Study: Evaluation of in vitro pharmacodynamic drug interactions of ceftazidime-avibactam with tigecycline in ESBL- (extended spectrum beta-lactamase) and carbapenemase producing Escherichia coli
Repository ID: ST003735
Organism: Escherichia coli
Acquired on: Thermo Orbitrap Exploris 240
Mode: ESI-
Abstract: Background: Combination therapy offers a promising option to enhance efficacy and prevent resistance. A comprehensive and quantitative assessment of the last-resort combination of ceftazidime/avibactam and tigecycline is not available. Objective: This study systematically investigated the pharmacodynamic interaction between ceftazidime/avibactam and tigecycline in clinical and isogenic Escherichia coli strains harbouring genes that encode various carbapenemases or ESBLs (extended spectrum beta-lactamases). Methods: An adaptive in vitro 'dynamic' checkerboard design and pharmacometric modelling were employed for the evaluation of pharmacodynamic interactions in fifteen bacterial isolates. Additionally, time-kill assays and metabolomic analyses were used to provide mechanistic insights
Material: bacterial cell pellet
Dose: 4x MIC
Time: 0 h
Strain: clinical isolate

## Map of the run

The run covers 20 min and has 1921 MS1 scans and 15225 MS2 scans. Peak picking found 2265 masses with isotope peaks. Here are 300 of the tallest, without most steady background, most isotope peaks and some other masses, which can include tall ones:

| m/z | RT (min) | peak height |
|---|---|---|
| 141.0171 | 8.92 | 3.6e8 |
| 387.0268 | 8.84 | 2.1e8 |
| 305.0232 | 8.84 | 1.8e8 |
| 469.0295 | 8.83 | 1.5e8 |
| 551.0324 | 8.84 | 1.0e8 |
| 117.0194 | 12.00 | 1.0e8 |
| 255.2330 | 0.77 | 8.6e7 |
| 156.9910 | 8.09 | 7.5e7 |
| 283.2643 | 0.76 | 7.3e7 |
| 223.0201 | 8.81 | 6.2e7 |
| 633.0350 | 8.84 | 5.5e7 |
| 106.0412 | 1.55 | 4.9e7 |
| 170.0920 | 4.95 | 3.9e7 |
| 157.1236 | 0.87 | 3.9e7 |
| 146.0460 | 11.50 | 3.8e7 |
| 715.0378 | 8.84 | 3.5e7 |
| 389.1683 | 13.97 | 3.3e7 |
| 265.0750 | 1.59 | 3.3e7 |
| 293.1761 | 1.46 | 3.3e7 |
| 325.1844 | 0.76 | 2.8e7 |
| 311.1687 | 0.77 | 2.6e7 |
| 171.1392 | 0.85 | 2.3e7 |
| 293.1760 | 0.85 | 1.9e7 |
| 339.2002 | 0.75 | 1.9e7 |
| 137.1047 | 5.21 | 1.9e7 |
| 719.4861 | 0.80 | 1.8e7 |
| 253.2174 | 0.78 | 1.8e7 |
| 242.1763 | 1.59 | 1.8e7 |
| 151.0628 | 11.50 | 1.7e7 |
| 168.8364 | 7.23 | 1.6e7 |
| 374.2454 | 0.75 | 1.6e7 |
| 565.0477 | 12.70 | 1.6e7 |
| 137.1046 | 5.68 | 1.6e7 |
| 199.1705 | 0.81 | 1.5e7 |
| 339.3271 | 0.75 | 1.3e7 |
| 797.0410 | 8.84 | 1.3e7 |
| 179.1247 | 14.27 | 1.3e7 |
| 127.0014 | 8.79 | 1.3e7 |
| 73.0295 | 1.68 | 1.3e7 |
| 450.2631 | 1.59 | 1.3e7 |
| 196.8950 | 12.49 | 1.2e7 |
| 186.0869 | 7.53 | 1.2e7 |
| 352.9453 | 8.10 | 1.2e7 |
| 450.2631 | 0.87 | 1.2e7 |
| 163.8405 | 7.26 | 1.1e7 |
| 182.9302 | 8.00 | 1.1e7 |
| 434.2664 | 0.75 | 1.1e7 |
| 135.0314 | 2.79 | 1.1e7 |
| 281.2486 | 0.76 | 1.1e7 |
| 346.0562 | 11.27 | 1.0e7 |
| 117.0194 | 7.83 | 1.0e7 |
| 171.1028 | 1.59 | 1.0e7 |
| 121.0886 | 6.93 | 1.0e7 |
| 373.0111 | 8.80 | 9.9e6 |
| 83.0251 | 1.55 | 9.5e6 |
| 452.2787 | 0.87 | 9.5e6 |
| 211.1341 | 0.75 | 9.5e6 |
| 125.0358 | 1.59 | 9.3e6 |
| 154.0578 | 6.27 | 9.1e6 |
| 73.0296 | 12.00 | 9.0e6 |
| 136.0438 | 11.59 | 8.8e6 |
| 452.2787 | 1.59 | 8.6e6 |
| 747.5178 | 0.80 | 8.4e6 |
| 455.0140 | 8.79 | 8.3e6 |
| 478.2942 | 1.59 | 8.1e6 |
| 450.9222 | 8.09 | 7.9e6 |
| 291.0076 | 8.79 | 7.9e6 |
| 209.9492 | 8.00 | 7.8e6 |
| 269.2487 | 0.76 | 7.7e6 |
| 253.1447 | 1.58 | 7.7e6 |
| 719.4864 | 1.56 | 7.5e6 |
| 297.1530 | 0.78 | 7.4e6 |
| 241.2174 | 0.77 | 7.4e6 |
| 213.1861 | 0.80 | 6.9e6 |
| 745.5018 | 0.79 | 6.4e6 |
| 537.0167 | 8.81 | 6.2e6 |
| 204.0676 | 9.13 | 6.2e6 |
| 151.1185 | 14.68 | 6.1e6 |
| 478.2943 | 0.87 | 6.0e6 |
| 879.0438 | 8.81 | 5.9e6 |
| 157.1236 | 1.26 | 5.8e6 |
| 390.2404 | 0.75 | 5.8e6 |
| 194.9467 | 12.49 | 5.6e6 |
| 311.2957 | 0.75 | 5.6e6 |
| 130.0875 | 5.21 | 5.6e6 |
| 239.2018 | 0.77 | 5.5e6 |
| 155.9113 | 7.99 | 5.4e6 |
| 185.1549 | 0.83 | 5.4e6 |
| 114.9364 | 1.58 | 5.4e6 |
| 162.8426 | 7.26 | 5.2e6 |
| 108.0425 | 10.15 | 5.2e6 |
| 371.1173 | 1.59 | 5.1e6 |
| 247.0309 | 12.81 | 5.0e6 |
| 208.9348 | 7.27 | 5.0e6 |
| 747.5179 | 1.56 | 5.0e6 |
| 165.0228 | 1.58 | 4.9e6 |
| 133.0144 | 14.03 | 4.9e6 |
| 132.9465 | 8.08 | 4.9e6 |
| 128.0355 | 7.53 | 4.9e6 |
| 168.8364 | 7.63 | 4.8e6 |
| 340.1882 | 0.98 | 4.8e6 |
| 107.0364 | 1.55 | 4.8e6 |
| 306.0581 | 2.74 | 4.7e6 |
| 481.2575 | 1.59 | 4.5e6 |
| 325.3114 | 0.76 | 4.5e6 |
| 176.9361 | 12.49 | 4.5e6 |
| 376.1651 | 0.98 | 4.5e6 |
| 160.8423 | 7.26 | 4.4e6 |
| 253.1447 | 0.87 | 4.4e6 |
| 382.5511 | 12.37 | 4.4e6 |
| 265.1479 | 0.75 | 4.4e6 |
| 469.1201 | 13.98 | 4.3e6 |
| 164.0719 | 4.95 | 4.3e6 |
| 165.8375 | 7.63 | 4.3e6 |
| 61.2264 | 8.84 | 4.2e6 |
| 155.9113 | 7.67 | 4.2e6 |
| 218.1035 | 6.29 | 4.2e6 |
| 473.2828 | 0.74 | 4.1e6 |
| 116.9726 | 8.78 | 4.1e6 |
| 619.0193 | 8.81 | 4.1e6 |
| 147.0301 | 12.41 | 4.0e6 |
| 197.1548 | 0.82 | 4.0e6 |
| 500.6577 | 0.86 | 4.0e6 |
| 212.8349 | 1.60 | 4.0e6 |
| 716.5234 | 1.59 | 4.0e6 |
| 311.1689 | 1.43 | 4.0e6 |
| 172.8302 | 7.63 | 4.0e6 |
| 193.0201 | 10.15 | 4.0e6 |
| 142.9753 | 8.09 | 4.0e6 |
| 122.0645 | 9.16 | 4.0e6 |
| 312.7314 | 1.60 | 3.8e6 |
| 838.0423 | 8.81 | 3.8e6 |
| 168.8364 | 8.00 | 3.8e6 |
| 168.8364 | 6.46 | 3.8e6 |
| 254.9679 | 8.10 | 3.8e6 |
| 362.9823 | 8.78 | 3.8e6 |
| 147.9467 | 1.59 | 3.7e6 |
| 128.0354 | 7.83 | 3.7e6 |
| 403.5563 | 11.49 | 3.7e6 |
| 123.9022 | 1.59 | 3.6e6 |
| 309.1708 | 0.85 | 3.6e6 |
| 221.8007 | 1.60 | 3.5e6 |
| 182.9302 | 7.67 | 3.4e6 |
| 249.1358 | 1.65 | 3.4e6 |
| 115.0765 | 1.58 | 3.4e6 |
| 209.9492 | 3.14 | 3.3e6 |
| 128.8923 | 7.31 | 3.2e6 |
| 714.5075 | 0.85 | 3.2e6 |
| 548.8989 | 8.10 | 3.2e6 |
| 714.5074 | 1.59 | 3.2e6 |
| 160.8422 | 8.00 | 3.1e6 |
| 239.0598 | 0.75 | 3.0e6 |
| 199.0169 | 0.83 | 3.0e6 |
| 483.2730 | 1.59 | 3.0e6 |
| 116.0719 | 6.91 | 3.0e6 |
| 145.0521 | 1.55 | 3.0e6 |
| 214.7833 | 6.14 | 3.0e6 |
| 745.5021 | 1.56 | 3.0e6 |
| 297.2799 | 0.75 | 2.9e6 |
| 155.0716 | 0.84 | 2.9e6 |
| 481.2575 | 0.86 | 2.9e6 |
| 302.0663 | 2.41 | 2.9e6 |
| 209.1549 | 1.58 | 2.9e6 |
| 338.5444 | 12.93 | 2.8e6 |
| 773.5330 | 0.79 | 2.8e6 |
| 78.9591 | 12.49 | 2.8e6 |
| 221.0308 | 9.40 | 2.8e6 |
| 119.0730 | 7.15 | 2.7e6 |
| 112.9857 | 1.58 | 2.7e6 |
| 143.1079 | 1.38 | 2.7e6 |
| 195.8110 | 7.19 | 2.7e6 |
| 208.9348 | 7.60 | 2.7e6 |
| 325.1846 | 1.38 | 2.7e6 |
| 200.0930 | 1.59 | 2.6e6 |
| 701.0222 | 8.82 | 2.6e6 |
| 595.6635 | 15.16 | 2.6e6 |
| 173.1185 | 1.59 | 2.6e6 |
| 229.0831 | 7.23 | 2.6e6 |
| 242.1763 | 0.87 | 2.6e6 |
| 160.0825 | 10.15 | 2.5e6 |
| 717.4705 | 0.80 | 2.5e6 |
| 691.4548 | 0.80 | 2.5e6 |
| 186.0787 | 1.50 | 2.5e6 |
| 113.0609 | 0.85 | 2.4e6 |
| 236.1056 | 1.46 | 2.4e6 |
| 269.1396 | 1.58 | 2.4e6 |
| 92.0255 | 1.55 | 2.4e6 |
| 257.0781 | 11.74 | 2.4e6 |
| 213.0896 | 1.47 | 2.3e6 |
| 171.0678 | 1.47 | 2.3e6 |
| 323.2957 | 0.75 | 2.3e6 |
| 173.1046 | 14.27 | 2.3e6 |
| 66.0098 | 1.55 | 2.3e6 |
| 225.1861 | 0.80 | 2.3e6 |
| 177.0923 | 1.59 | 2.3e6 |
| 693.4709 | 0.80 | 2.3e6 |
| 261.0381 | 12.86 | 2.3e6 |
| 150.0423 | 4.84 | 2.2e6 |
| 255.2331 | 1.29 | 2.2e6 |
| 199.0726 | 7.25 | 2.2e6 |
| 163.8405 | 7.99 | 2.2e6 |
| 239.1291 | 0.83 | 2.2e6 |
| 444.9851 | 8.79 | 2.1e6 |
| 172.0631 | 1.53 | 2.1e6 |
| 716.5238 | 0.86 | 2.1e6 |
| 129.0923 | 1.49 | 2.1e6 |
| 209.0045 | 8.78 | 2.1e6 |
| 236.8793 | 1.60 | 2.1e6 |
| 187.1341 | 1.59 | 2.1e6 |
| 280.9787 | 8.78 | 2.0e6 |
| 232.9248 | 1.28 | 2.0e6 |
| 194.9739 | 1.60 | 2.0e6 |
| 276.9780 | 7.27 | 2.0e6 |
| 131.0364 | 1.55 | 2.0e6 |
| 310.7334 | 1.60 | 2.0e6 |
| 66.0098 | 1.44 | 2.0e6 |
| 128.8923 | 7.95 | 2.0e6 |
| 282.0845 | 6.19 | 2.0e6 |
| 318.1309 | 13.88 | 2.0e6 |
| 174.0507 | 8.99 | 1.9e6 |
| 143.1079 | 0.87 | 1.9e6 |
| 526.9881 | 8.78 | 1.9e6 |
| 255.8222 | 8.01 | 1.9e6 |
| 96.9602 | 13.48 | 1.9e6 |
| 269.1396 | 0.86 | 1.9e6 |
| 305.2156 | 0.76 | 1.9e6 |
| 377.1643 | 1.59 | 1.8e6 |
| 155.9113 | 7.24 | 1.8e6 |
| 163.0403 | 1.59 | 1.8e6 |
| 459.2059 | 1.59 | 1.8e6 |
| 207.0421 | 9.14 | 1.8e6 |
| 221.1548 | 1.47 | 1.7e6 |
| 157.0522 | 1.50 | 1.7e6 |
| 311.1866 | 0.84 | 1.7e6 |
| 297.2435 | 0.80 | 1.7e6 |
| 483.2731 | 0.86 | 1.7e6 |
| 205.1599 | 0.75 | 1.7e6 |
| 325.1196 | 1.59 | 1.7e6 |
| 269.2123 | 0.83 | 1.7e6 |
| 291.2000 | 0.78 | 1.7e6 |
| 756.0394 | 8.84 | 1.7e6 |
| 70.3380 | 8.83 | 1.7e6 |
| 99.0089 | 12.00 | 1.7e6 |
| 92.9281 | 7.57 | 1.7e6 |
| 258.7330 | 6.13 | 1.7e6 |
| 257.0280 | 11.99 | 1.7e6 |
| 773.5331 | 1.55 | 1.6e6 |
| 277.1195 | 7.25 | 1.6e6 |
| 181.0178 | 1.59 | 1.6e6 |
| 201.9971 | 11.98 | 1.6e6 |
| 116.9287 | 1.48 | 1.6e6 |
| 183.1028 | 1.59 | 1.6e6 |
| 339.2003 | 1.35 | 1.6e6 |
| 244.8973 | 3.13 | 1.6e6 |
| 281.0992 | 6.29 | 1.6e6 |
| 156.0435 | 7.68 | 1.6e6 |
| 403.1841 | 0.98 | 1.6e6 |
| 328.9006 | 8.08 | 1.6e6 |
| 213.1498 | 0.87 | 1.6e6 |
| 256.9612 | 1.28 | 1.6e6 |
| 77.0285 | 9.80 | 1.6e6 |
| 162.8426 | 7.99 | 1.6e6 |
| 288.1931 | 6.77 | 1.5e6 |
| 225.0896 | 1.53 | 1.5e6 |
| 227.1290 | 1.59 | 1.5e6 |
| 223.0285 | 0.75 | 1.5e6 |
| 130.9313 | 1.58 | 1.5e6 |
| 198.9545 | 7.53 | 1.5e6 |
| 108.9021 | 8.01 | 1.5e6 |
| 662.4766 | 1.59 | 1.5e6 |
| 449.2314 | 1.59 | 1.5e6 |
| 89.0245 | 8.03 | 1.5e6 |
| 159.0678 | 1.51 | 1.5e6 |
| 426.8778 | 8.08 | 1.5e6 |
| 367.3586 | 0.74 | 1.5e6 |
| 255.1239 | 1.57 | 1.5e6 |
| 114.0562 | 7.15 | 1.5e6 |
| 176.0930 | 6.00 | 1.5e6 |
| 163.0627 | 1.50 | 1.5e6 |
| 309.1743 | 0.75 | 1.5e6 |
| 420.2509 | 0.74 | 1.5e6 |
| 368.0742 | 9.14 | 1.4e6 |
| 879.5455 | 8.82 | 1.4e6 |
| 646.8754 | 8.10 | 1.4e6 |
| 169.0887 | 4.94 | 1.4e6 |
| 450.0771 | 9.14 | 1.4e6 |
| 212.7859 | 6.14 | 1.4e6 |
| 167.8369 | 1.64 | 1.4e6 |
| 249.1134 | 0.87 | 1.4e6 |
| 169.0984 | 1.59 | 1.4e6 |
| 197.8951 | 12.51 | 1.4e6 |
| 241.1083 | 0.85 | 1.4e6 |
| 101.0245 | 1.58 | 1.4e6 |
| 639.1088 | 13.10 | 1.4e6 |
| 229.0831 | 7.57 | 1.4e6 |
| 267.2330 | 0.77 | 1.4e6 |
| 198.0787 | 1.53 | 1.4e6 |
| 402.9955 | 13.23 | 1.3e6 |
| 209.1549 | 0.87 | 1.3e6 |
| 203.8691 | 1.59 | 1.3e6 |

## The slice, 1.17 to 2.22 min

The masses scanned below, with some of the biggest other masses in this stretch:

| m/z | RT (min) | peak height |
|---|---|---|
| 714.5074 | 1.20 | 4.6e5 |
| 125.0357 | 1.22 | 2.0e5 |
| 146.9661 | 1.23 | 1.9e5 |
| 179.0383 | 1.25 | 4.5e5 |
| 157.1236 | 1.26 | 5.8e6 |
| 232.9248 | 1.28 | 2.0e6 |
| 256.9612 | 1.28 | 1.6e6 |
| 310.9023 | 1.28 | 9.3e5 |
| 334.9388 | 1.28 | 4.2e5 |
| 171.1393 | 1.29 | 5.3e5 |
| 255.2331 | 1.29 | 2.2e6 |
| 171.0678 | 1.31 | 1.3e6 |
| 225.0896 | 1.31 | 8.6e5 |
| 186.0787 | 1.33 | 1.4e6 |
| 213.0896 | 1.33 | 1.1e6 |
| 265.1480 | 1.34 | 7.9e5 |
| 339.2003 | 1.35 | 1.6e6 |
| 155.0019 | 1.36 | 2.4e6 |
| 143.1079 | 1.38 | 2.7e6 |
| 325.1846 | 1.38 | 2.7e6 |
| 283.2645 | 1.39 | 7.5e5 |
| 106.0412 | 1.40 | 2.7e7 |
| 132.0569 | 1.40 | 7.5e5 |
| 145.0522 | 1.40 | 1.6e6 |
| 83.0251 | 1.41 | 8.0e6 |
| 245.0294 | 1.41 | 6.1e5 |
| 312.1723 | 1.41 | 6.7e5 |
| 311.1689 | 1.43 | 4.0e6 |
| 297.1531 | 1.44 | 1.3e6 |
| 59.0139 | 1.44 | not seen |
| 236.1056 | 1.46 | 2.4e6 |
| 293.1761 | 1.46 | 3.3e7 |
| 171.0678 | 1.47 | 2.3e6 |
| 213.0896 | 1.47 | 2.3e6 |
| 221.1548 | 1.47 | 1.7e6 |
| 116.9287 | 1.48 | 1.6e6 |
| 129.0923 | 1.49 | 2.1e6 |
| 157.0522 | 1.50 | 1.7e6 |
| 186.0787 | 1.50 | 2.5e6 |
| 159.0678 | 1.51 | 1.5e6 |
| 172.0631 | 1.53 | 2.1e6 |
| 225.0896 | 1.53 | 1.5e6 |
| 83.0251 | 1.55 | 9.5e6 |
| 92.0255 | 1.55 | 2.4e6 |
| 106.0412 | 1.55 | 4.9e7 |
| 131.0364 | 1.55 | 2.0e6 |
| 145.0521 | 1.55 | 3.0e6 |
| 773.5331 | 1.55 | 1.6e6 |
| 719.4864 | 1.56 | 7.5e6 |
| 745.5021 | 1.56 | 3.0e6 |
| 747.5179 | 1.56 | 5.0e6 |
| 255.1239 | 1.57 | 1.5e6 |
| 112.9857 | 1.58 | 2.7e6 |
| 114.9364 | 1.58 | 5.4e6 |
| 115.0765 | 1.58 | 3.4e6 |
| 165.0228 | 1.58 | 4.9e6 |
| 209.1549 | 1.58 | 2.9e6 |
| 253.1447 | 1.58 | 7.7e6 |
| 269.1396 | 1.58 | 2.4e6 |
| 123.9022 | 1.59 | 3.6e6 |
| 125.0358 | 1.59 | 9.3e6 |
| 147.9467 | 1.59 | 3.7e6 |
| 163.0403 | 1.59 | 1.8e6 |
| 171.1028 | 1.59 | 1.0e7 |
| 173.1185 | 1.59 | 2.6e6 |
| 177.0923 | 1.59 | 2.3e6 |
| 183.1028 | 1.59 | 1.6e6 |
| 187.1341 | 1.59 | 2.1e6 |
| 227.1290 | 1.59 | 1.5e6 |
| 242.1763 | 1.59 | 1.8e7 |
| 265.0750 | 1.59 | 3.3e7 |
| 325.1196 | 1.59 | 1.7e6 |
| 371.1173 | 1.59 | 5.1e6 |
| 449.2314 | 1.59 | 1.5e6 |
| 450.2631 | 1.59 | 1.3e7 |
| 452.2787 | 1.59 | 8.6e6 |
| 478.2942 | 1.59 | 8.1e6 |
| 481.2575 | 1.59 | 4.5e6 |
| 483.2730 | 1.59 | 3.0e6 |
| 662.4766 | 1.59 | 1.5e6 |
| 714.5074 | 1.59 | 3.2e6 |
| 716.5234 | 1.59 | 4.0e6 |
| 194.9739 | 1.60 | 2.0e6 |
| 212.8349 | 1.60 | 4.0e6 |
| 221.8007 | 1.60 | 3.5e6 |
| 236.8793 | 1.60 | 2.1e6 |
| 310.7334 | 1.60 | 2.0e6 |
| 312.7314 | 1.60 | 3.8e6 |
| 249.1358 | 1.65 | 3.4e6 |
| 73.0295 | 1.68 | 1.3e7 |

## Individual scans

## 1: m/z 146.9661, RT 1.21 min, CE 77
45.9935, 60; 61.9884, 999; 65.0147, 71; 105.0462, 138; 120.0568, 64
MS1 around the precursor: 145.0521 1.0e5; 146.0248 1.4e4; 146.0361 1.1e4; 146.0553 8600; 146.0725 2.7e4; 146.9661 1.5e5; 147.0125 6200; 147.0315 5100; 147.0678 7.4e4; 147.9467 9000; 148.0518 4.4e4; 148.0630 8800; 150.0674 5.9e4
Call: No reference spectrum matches. No confident formula.

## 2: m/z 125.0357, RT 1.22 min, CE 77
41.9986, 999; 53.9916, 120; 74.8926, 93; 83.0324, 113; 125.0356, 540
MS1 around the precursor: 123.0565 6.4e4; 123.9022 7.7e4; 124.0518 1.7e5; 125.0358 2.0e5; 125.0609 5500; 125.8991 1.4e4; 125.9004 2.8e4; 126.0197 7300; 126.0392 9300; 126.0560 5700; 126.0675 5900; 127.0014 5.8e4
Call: The ion is C5H5N2O2-.
Annotated peaks:
- 125.0356 C5H5N2O2- precursor
- 41.9986 CNO- (C4H5NO lost)
Structure candidates for C5H6N2O2 [M-H]-, most likely first:
- Thymine, Cc1cnc(O)nc1O 0.36
- other 0.64

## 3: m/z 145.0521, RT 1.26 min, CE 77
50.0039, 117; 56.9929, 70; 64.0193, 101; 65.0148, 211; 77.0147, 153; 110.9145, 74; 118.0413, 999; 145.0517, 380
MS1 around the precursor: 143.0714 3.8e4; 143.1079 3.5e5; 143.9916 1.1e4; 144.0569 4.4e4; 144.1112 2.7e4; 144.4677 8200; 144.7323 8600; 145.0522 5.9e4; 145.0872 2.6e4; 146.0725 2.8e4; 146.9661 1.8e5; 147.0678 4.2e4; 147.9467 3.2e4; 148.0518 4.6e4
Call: The ion is C7H5N4-.
Annotated peaks:
- 145.0517 C7H5N4- precursor
- 118.0413 C6H4N3- (HCN lost)
- 77.0147 C4HN2- (C3H4N2 lost)
- 65.0148 C3HN2- (C4H4N2 lost)
- 64.0193 C4H2N- (C3H3N3 lost)
- 50.0039 C3N- (C4H5N3 lost)

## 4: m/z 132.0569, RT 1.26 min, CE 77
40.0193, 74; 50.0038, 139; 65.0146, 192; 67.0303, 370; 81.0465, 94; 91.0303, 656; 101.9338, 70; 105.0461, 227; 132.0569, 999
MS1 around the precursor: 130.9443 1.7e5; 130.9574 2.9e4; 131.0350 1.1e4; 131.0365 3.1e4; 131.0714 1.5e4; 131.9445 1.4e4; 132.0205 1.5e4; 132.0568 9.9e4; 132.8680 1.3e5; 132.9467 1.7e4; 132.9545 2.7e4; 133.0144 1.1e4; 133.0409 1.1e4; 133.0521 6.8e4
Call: The ion is C7H6N3-.
Annotated peaks:
- 132.0569 C7H6N3- precursor
- 105.0461 C6H5N2- (HCN lost)
- 91.0303 C5H3N2- (C2H3N lost)
- 67.0303 C3H3N2- (C4H3N lost)
- 65.0146 C3HN2- (C4H5N lost)
- 50.0038 C3N- (C4H6N2 lost)
- 40.0193 C2H2N- (C5H4N2 lost)

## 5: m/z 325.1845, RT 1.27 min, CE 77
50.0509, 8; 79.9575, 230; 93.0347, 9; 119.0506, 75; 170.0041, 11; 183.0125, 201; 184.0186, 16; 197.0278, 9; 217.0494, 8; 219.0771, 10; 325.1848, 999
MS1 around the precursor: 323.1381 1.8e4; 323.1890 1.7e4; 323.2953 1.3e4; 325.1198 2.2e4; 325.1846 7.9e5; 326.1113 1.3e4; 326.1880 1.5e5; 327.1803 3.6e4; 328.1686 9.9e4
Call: Likely formula C18H30O3S ([M-H]-, ion C18H29O3S-). Class: Benzene and substituted derivatives.
Annotated peaks:
- 325.1848 C18H29O3S- precursor
- 197.0278 C9H9O3S-
- 183.0125 C8H7O3S-
- 119.0506 C8H7O-
Structure candidates for C18H30O3S [M-H]-, most likely first:
- 4-dodecan-3-ylbenzenesulfonic acid, CCCCCCCCCC(CC)c1ccc(S(=O)(=O)O)cc1 0.14
- 2-dodecan-3-ylbenzenesulfonic acid, CCCCCCCCCC(CC)c1ccccc1S(=O)(=O)O 0.05
- 4-dodecan-2-ylbenzenesulfonic acid, CCCCCCCCCCC(C)c1ccc(S(=O)(=O)O)cc1 0.05
- other 0.76

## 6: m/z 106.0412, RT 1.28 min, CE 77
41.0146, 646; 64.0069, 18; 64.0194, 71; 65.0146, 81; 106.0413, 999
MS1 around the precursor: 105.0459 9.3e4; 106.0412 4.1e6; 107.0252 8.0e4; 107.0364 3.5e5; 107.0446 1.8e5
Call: Likely formula C5H5N3 ([M-H]-, ion C5H4N3-).
Annotated peaks:
- 106.0413 C5H4N3- precursor
- 65.0146 C3HN2- (C2H3N lost)
- 64.0194 C4H2N- (CH2N2 lost)
Structure candidates for C5H5N3 [M-H]-, most likely first:
- 5-ethynyl-1H-imidazol-2-amine, C#Cc1cnc(N)[nH]1 0.11
- CC(CC#N)=NC#N (in silico) 0.04
- other 0.85

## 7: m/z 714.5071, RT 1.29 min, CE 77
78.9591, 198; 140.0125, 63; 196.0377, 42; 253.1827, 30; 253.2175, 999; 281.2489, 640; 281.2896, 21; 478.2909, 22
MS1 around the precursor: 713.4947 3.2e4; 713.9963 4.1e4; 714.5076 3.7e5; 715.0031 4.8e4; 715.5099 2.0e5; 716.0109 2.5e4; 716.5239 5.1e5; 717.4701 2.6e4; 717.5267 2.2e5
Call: Fragments are those of a phosphatidylethanolamine. Mass fits PE 16:1_18:1, C39H74NO8P, as [M-H]-.
Annotated peaks:
- 281.2489 C18H33O2-
- 253.2175 C16H29O2-
- 196.0377 C5H11NO5P-
- 140.0125 C2H7NO4P-
- 78.9591 O3P-

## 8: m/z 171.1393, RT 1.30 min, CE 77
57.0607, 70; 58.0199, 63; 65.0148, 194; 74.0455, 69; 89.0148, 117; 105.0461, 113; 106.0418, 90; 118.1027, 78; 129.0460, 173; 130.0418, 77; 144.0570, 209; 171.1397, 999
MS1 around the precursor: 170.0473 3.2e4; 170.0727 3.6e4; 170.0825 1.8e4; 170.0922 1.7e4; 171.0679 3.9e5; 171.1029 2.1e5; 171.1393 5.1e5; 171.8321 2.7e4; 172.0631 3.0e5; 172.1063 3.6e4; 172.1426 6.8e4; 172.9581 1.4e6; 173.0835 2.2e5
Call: Likely formula C10H20O2 ([M-H]-, ion C10H19O2-). The spectrum may be mixed.

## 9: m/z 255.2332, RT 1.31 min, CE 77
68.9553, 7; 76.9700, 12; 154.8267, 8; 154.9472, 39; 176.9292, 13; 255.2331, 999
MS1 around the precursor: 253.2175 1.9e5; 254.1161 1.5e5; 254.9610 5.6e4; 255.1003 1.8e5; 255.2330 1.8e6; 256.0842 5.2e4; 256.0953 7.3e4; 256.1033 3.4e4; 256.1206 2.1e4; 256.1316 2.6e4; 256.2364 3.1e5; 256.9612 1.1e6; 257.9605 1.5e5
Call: Tentative composition C16H31O2-. Possibly formed in the source.

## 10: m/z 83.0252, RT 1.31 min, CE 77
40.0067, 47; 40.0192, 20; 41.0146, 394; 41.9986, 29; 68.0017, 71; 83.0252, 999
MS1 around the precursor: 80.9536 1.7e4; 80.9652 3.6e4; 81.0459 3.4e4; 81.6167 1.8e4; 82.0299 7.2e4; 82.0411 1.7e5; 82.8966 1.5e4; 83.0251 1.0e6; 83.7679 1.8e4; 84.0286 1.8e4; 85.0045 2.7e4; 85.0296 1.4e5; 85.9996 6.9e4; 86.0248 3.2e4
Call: Likely formula C3H4N2O ([M-H]-, ion C3H3N2O-).
Annotated peaks:
- 83.0252 C3H3N2O- precursor
- 68.0017 C2N2O-•
- 41.9986 CNO- (C2H3N lost)
- 40.0192 C2H2N- (HNCO lost)
Structure candidates for C3H4N2O [M-H]-, most likely first:
- N-cyanoacetamide, CC(=O)NC#N 0.43
- other 0.57

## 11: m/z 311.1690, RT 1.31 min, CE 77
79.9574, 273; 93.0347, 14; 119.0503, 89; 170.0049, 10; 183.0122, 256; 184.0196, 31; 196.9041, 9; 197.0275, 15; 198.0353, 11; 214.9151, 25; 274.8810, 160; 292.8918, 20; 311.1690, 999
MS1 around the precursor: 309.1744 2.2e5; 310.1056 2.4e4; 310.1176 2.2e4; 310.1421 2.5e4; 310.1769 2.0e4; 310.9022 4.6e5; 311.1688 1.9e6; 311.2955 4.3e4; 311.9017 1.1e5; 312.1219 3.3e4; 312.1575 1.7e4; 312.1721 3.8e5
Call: Likely formula C17H28O3S ([M-H]-, ion C17H27O3S-).
Annotated peaks:
- 311.1690 C17H27O3S- precursor
- 197.0275 C9H9O3S-
- 184.0196 C8H8O3S-•
- 183.0122 C8H7O3S-
- 119.0503 C8H7O-
- 93.0347 C6H5O-
Structure candidates for C17H28O3S [M-H]-, most likely first:
- 4-undecan-3-ylbenzenesulfonic acid, CCCCCCCCC(CC)c1ccc(S(=O)(=O)O)cc1 0.14
- 4-undecan-2-ylbenzenesulfonic acid, CCCCCCCCCC(C)c1ccc(S(=O)(=O)O)cc1 0.08
- other 0.78

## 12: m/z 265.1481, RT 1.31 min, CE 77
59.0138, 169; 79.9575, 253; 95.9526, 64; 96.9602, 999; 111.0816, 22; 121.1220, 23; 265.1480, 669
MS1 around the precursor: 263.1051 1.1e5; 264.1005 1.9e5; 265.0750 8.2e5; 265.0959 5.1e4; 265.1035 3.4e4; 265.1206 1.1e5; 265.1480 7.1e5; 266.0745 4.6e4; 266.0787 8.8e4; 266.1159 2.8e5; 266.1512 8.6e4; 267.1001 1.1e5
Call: [M-H]- of C12H26O4S: Dodecyl sulfate, CCCCCCCCCCCCOS(=O)(=O)O, or an isomer much like it.
Annotated peaks:
- 265.1480 C12H25O4S- precursor
- 96.9602 HO4S-
- 59.0138 C2H3O2-

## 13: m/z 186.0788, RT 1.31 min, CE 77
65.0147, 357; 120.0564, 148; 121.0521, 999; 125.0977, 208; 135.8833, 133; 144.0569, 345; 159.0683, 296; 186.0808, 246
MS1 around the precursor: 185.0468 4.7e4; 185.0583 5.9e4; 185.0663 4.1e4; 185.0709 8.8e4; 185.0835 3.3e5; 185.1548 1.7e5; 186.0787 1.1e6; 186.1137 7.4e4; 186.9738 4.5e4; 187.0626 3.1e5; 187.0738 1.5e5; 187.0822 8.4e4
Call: The ion is C9H8N5-.
Annotated peaks:
- 186.0808 C9H8N5- precursor
- 159.0683 C8H7N4- (HCN lost)
- 144.0569 C8H6N3- (CH2N2 lost)
- 121.0521 C5H5N4- (C4H3N lost)
- 120.0564 C6H6N3- (C3H2N2 lost)
- 65.0147 C3HN2-

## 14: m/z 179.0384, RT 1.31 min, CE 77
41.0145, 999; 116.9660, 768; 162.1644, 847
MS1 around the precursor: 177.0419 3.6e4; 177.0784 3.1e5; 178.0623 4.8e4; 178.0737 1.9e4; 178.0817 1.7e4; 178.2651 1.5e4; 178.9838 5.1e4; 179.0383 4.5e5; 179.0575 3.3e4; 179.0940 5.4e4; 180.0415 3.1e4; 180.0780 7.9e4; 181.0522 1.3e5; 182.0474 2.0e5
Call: Tentative composition C6H11O4S-. This scan alone may not settle the call.

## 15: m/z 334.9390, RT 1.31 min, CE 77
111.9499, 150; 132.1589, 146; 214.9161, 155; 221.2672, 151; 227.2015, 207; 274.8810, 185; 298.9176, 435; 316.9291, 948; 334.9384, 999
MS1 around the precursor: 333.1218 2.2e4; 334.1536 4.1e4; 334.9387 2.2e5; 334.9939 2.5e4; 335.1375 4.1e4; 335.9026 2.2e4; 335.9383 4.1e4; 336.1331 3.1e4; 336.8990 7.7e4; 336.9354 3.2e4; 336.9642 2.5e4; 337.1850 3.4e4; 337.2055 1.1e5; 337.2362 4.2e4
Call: Reads as inorganic or metal-containing ion.

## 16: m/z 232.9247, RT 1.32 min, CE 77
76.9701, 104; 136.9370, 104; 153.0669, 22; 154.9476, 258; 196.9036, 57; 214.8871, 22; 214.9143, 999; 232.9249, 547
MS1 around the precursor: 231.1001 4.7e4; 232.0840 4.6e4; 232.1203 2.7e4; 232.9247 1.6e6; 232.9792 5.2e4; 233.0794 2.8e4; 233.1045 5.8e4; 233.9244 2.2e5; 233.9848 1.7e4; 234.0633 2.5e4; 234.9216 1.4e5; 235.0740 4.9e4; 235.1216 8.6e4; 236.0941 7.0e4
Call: Reads as inorganic or metal-containing ion.

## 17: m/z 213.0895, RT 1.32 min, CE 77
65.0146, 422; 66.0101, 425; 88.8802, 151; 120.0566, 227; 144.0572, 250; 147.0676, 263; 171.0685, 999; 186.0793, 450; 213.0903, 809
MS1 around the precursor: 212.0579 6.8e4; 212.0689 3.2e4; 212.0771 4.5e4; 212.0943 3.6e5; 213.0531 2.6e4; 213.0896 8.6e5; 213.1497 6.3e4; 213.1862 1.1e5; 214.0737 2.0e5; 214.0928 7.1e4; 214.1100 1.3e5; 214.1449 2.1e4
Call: Likely formula C10H10N6 ([M-H]-, ion C10H9N6-).
Annotated peaks:
- 213.0903 C10H9N6- precursor
- 186.0793 C9H8N5- (HCN lost)
- 171.0685 C9H7N4- (CH2N2 lost)
- 147.0676 C7H7N4- (C3H2N2 lost)
- 144.0572 C8H6N3- (C2H3N3 lost)
- 120.0566 C6H6N3- (C4H3N3 lost)
- 65.0146 C3HN2-

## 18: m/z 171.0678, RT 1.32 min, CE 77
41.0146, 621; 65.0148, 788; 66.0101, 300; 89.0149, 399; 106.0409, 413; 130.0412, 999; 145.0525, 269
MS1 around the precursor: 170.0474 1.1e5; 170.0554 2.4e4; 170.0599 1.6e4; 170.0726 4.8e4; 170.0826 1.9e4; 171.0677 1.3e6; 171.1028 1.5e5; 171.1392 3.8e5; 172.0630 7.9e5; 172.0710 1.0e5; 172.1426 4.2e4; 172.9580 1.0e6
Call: Tentative composition C9H7N4-.
Annotated peaks:
- 145.0525 C7H5N4- (C2H2 lost)
- 130.0412 C7H4N3- (C2H3N lost)
- 106.0409 C5H4N3- (C4H3N lost)
- 65.0148 C3HN2-

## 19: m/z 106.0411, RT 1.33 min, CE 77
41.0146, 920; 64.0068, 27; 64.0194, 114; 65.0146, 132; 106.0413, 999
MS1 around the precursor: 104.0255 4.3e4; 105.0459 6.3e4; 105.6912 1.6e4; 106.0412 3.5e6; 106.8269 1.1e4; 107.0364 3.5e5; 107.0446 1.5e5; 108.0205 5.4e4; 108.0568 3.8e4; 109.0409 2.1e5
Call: Likely formula C5H5N3 ([M-H]-, ion C5H4N3-).
Annotated peaks:
- 106.0413 C5H4N3- precursor
- 65.0146 C3HN2- (C2H3N lost)
- 64.0194 C4H2N- (CH2N2 lost)
Structure candidates for C5H5N3 [M-H]-, most likely first:
- 5-ethynyl-1H-imidazol-2-amine, C#Cc1cnc(N)[nH]1 0.06
- CC(CC#N)=NC#N (in silico) 0.04
- other 0.90

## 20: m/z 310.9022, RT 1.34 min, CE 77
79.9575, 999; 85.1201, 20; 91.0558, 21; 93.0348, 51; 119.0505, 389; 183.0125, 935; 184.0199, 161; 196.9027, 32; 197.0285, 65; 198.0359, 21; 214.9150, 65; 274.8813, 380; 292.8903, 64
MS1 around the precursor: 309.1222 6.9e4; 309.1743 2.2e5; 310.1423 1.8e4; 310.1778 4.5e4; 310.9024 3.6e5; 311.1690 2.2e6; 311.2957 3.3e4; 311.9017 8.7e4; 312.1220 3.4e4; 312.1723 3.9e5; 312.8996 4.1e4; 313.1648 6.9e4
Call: Reads as inorganic or metal-containing ion. This scan alone may not settle the call. The spectrum may be mixed.

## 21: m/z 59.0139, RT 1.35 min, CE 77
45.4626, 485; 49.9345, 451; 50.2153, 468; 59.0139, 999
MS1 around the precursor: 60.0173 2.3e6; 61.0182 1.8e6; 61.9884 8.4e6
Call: The ion is C2H3O2-. This scan alone may not settle the call. Much of the strong signal is not assigned to this ion.

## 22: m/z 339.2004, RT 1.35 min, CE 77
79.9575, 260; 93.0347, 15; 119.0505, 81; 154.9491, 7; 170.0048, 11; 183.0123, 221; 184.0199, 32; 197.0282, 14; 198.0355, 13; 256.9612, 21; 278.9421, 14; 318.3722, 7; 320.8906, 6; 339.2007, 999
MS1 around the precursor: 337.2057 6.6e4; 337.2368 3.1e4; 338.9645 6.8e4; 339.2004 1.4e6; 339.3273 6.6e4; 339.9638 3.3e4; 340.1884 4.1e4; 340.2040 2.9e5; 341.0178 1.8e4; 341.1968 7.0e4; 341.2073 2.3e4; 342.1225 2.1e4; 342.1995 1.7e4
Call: Likely calcium adduct ion: CaC13H35N2O3S-.

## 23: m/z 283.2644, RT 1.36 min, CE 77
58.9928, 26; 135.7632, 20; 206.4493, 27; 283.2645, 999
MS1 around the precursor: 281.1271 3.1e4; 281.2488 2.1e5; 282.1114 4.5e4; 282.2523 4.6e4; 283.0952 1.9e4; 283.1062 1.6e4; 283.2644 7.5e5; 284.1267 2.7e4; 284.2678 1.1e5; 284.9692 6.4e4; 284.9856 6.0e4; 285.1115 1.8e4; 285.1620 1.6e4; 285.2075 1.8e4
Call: Tentative composition C18H35O2-. This scan alone may not settle the call.

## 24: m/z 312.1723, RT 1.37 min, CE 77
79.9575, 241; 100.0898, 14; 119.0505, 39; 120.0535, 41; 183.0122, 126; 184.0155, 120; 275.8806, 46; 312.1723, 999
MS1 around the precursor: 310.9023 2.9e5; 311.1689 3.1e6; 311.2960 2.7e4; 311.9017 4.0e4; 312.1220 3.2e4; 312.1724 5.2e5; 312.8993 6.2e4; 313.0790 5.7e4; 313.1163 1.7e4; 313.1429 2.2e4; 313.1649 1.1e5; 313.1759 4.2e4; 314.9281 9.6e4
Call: Likely formula C17H28O3S ([M-H]-, ion C17H27O3S-). What was isolated is the M+1 isotope of that ion.

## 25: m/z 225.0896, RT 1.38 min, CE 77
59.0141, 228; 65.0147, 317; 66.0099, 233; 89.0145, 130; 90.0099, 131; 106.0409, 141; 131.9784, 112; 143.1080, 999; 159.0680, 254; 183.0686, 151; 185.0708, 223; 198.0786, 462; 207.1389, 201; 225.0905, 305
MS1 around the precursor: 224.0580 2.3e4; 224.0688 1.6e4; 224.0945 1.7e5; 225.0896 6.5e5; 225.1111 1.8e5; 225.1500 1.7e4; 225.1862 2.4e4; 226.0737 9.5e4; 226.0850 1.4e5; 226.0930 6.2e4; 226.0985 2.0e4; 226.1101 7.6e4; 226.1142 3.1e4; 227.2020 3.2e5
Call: Tentative composition C11H9N6-.
Annotated peaks:
- 225.0905 C11H9N6- precursor
- 198.0786 C10H8N5- (HCN lost)
- 185.0708 C9H7N5-•
- 183.0686 C10H7N4- (CH2N2 lost)
- 159.0680 C8H7N4- (C3H2N2 lost)
- 106.0409 C5H4N3-
- 90.0099 C4N3-
- 65.0147 C3HN2-

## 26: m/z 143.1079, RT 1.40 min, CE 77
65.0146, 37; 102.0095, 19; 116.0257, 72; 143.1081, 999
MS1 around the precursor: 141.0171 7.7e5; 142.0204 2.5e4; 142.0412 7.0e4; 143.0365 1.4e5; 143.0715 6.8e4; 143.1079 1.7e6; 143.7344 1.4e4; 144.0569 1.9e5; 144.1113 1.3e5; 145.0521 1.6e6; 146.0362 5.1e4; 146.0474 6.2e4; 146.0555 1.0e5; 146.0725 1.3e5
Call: Likely formula C8H16O2 ([M-H]-, ion C8H15O2-).

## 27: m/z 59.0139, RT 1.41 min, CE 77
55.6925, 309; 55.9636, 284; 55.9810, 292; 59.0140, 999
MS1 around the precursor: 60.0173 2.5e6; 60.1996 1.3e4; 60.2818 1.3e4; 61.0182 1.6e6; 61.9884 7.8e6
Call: The ion is C2H3O2-. This scan alone may not settle the call.

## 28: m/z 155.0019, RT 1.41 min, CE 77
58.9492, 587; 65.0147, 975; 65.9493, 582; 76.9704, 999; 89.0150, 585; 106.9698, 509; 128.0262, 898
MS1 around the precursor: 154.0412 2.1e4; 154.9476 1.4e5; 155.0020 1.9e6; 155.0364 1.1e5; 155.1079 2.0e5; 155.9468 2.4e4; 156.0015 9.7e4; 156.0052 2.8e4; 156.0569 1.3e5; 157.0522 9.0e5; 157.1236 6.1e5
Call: Tentative composition C3H7O5S-. This scan alone may not settle the call.

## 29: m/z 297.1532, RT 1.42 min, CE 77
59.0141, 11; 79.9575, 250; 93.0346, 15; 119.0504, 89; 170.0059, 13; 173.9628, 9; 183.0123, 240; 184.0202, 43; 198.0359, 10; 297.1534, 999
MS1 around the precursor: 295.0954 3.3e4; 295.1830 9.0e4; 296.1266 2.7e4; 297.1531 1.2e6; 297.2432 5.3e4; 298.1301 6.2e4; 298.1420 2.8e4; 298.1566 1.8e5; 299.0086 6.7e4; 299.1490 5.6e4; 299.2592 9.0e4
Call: Tentatively 4-decan-3-ylbenzenesulfonic acid, CCCCCCCC(CC)c1ccc(S(=O)(=O)O)cc1 or a related isomer (C16H26O3S, [M-H]-).
Annotated peaks:
- 297.1534 C16H25O3S- precursor
- 184.0202 C8H8O3S-•
- 183.0123 C8H7O3S-
- 119.0504 C8H7O-
- 93.0346 C6H5O-
- 59.0141 C2H3O2-
Structure candidates for C16H26O3S [M-H]-, most likely first:
- 4-decan-3-ylbenzenesulfonic acid, CCCCCCCC(CC)c1ccc(S(=O)(=O)O)cc1 0.26
- 4-decan-5-ylbenzenesulfonic acid, CCCCCC(CCCC)c1ccc(S(=O)(=O)O)cc1 0.13
- C10-LAS, CCCCCCC(CCC)c1ccc(S(=O)(=O)O)cc1 0.10
- 4-decan-2-ylbenzenesulfonic acid, CCCCCCCCC(C)c1ccc(S(=O)(=O)O)cc1 0.09
- other 0.42

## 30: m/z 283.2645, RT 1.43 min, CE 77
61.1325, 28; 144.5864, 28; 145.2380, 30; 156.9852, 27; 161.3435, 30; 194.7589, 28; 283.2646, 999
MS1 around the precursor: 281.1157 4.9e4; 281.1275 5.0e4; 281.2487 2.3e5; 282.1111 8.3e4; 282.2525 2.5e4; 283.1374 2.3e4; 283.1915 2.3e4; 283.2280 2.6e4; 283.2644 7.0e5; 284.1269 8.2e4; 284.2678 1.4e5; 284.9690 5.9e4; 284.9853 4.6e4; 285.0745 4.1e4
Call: The ion is C18H35O2-. This scan alone may not settle the call.

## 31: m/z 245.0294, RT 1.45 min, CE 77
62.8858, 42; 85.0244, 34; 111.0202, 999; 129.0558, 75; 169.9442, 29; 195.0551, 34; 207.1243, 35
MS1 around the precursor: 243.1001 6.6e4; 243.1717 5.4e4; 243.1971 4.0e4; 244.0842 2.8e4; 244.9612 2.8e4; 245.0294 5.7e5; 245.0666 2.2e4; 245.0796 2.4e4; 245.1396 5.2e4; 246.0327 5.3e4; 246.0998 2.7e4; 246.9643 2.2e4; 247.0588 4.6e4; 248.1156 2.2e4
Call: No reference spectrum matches. No confident formula.

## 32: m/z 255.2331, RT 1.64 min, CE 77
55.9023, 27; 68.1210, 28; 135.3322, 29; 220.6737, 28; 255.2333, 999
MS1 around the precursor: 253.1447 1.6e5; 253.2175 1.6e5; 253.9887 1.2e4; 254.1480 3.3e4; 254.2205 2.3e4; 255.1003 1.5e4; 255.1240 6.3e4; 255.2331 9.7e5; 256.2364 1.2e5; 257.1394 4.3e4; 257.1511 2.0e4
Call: Tentative composition C16H31O2-. This scan alone may not settle the call.

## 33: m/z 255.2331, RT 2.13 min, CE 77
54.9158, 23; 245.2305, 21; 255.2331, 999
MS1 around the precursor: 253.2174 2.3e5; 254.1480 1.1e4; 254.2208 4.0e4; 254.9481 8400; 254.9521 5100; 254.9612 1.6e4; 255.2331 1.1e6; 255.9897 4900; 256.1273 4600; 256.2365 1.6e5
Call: The ion is C16H31O2-. This scan alone may not settle the call.

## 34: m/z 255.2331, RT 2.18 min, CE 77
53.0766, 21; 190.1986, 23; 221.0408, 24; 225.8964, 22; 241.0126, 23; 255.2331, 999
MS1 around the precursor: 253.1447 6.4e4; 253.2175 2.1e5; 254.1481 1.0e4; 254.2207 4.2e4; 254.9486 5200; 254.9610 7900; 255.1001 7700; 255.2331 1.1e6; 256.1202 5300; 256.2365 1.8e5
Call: Tentative composition C16H31O2-.

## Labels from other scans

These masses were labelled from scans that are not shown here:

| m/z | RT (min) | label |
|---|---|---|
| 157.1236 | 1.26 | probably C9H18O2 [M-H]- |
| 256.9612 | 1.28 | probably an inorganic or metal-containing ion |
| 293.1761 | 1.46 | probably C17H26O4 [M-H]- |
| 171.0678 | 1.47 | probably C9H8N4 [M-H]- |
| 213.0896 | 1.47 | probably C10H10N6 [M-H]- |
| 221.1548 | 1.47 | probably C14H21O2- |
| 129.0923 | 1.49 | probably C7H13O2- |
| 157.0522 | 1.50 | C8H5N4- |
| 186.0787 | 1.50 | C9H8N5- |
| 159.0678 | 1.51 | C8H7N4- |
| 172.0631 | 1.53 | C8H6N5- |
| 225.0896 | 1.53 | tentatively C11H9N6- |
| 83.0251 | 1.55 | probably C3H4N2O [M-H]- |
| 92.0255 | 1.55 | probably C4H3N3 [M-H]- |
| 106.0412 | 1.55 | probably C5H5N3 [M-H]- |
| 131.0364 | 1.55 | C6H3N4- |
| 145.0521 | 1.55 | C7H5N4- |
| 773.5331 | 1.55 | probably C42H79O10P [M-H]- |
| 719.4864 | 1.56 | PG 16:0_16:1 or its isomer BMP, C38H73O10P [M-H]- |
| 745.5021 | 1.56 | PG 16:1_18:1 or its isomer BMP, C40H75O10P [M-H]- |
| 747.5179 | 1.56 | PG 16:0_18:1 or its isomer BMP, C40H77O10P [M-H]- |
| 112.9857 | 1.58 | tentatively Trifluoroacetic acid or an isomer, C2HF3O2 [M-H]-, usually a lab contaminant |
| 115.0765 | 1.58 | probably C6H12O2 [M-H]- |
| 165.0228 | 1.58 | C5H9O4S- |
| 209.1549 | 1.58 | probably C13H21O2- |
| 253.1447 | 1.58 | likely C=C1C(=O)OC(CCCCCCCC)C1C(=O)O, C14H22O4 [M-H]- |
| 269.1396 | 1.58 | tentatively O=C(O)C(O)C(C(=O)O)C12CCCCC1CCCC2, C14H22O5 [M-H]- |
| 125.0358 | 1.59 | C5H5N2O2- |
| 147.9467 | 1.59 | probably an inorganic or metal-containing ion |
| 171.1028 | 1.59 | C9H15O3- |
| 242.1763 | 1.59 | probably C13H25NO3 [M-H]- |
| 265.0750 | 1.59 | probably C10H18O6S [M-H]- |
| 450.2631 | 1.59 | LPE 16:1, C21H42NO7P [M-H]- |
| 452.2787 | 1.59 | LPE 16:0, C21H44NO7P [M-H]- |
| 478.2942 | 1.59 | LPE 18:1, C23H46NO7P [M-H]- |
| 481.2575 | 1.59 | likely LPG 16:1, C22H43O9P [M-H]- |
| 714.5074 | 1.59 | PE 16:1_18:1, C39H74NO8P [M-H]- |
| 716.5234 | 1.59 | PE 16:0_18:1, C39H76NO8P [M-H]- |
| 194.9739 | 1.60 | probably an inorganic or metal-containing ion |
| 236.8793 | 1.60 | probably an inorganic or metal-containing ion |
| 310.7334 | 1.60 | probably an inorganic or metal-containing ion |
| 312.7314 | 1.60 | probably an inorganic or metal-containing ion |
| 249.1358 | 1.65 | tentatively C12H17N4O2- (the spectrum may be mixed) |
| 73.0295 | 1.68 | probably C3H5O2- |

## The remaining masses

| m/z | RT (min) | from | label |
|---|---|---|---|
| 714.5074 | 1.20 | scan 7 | PE 16:1_18:1, C39H74NO8P [M-H]- |
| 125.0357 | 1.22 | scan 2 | C5H5N2O2- |
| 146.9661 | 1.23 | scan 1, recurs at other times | unassigned (perhaps background, or a peak's tail) |
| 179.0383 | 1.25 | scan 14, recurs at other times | tentatively C6H11O4S- (perhaps background, or a peak's tail) |
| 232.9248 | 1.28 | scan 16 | probably an inorganic or metal-containing ion |
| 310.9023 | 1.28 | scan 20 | probably an inorganic or metal-containing ion |
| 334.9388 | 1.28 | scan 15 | probably an inorganic or metal-containing ion |
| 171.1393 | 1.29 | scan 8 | probably C10H20O2 [M-H]- (the spectrum may be mixed) |
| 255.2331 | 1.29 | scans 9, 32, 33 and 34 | tentatively C16H31O2- |
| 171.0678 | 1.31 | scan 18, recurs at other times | tentatively C9H7N4- (perhaps background, or a peak's tail) |
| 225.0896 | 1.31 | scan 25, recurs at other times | tentatively C11H9N6- (perhaps background, or a peak's tail) |
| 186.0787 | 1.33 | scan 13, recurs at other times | C9H8N5- (perhaps background, or a peak's tail) |
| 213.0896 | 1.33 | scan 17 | probably C10H10N6 [M-H]- |
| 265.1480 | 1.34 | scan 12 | Dodecyl sulfate or an isomer, C12H26O4S [M-H]-, usually a lab contaminant |
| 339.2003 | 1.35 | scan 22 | probably a calcium adduct ion |
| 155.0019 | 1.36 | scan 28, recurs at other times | tentatively C3H7O5S- (perhaps background, or a peak's tail) |
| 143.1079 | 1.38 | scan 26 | probably C8H16O2 [M-H]- |
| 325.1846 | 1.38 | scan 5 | probably C18H30O3S [M-H]- |
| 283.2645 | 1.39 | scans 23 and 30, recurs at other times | tentatively C18H35O2- (perhaps background, or a peak's tail) |
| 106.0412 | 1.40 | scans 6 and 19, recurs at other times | probably C5H5N3 [M-H]- (perhaps background, or a peak's tail) |
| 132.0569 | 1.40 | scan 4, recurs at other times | C7H6N3- (perhaps background, or a peak's tail) |
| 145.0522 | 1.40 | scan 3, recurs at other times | C7H5N4- (perhaps background, or a peak's tail) |
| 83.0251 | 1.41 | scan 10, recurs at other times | probably C3H4N2O [M-H]- (perhaps background, or a peak's tail) |
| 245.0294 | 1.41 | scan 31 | unassigned |
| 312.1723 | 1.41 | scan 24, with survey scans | probably an isotope peak of 311.1689 |
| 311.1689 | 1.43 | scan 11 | probably C17H28O3S [M-H]- |
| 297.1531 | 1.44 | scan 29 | tentatively 4-decan-3-ylbenzenesulfonic acid or an isomer, C16H26O3S [M-H]-, usually a lab contaminant |
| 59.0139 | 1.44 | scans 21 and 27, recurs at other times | probably C2H3O2- (the spectrum may be mixed) (not in the survey scan, so doubtful) (perhaps background, or a peak's tail) |
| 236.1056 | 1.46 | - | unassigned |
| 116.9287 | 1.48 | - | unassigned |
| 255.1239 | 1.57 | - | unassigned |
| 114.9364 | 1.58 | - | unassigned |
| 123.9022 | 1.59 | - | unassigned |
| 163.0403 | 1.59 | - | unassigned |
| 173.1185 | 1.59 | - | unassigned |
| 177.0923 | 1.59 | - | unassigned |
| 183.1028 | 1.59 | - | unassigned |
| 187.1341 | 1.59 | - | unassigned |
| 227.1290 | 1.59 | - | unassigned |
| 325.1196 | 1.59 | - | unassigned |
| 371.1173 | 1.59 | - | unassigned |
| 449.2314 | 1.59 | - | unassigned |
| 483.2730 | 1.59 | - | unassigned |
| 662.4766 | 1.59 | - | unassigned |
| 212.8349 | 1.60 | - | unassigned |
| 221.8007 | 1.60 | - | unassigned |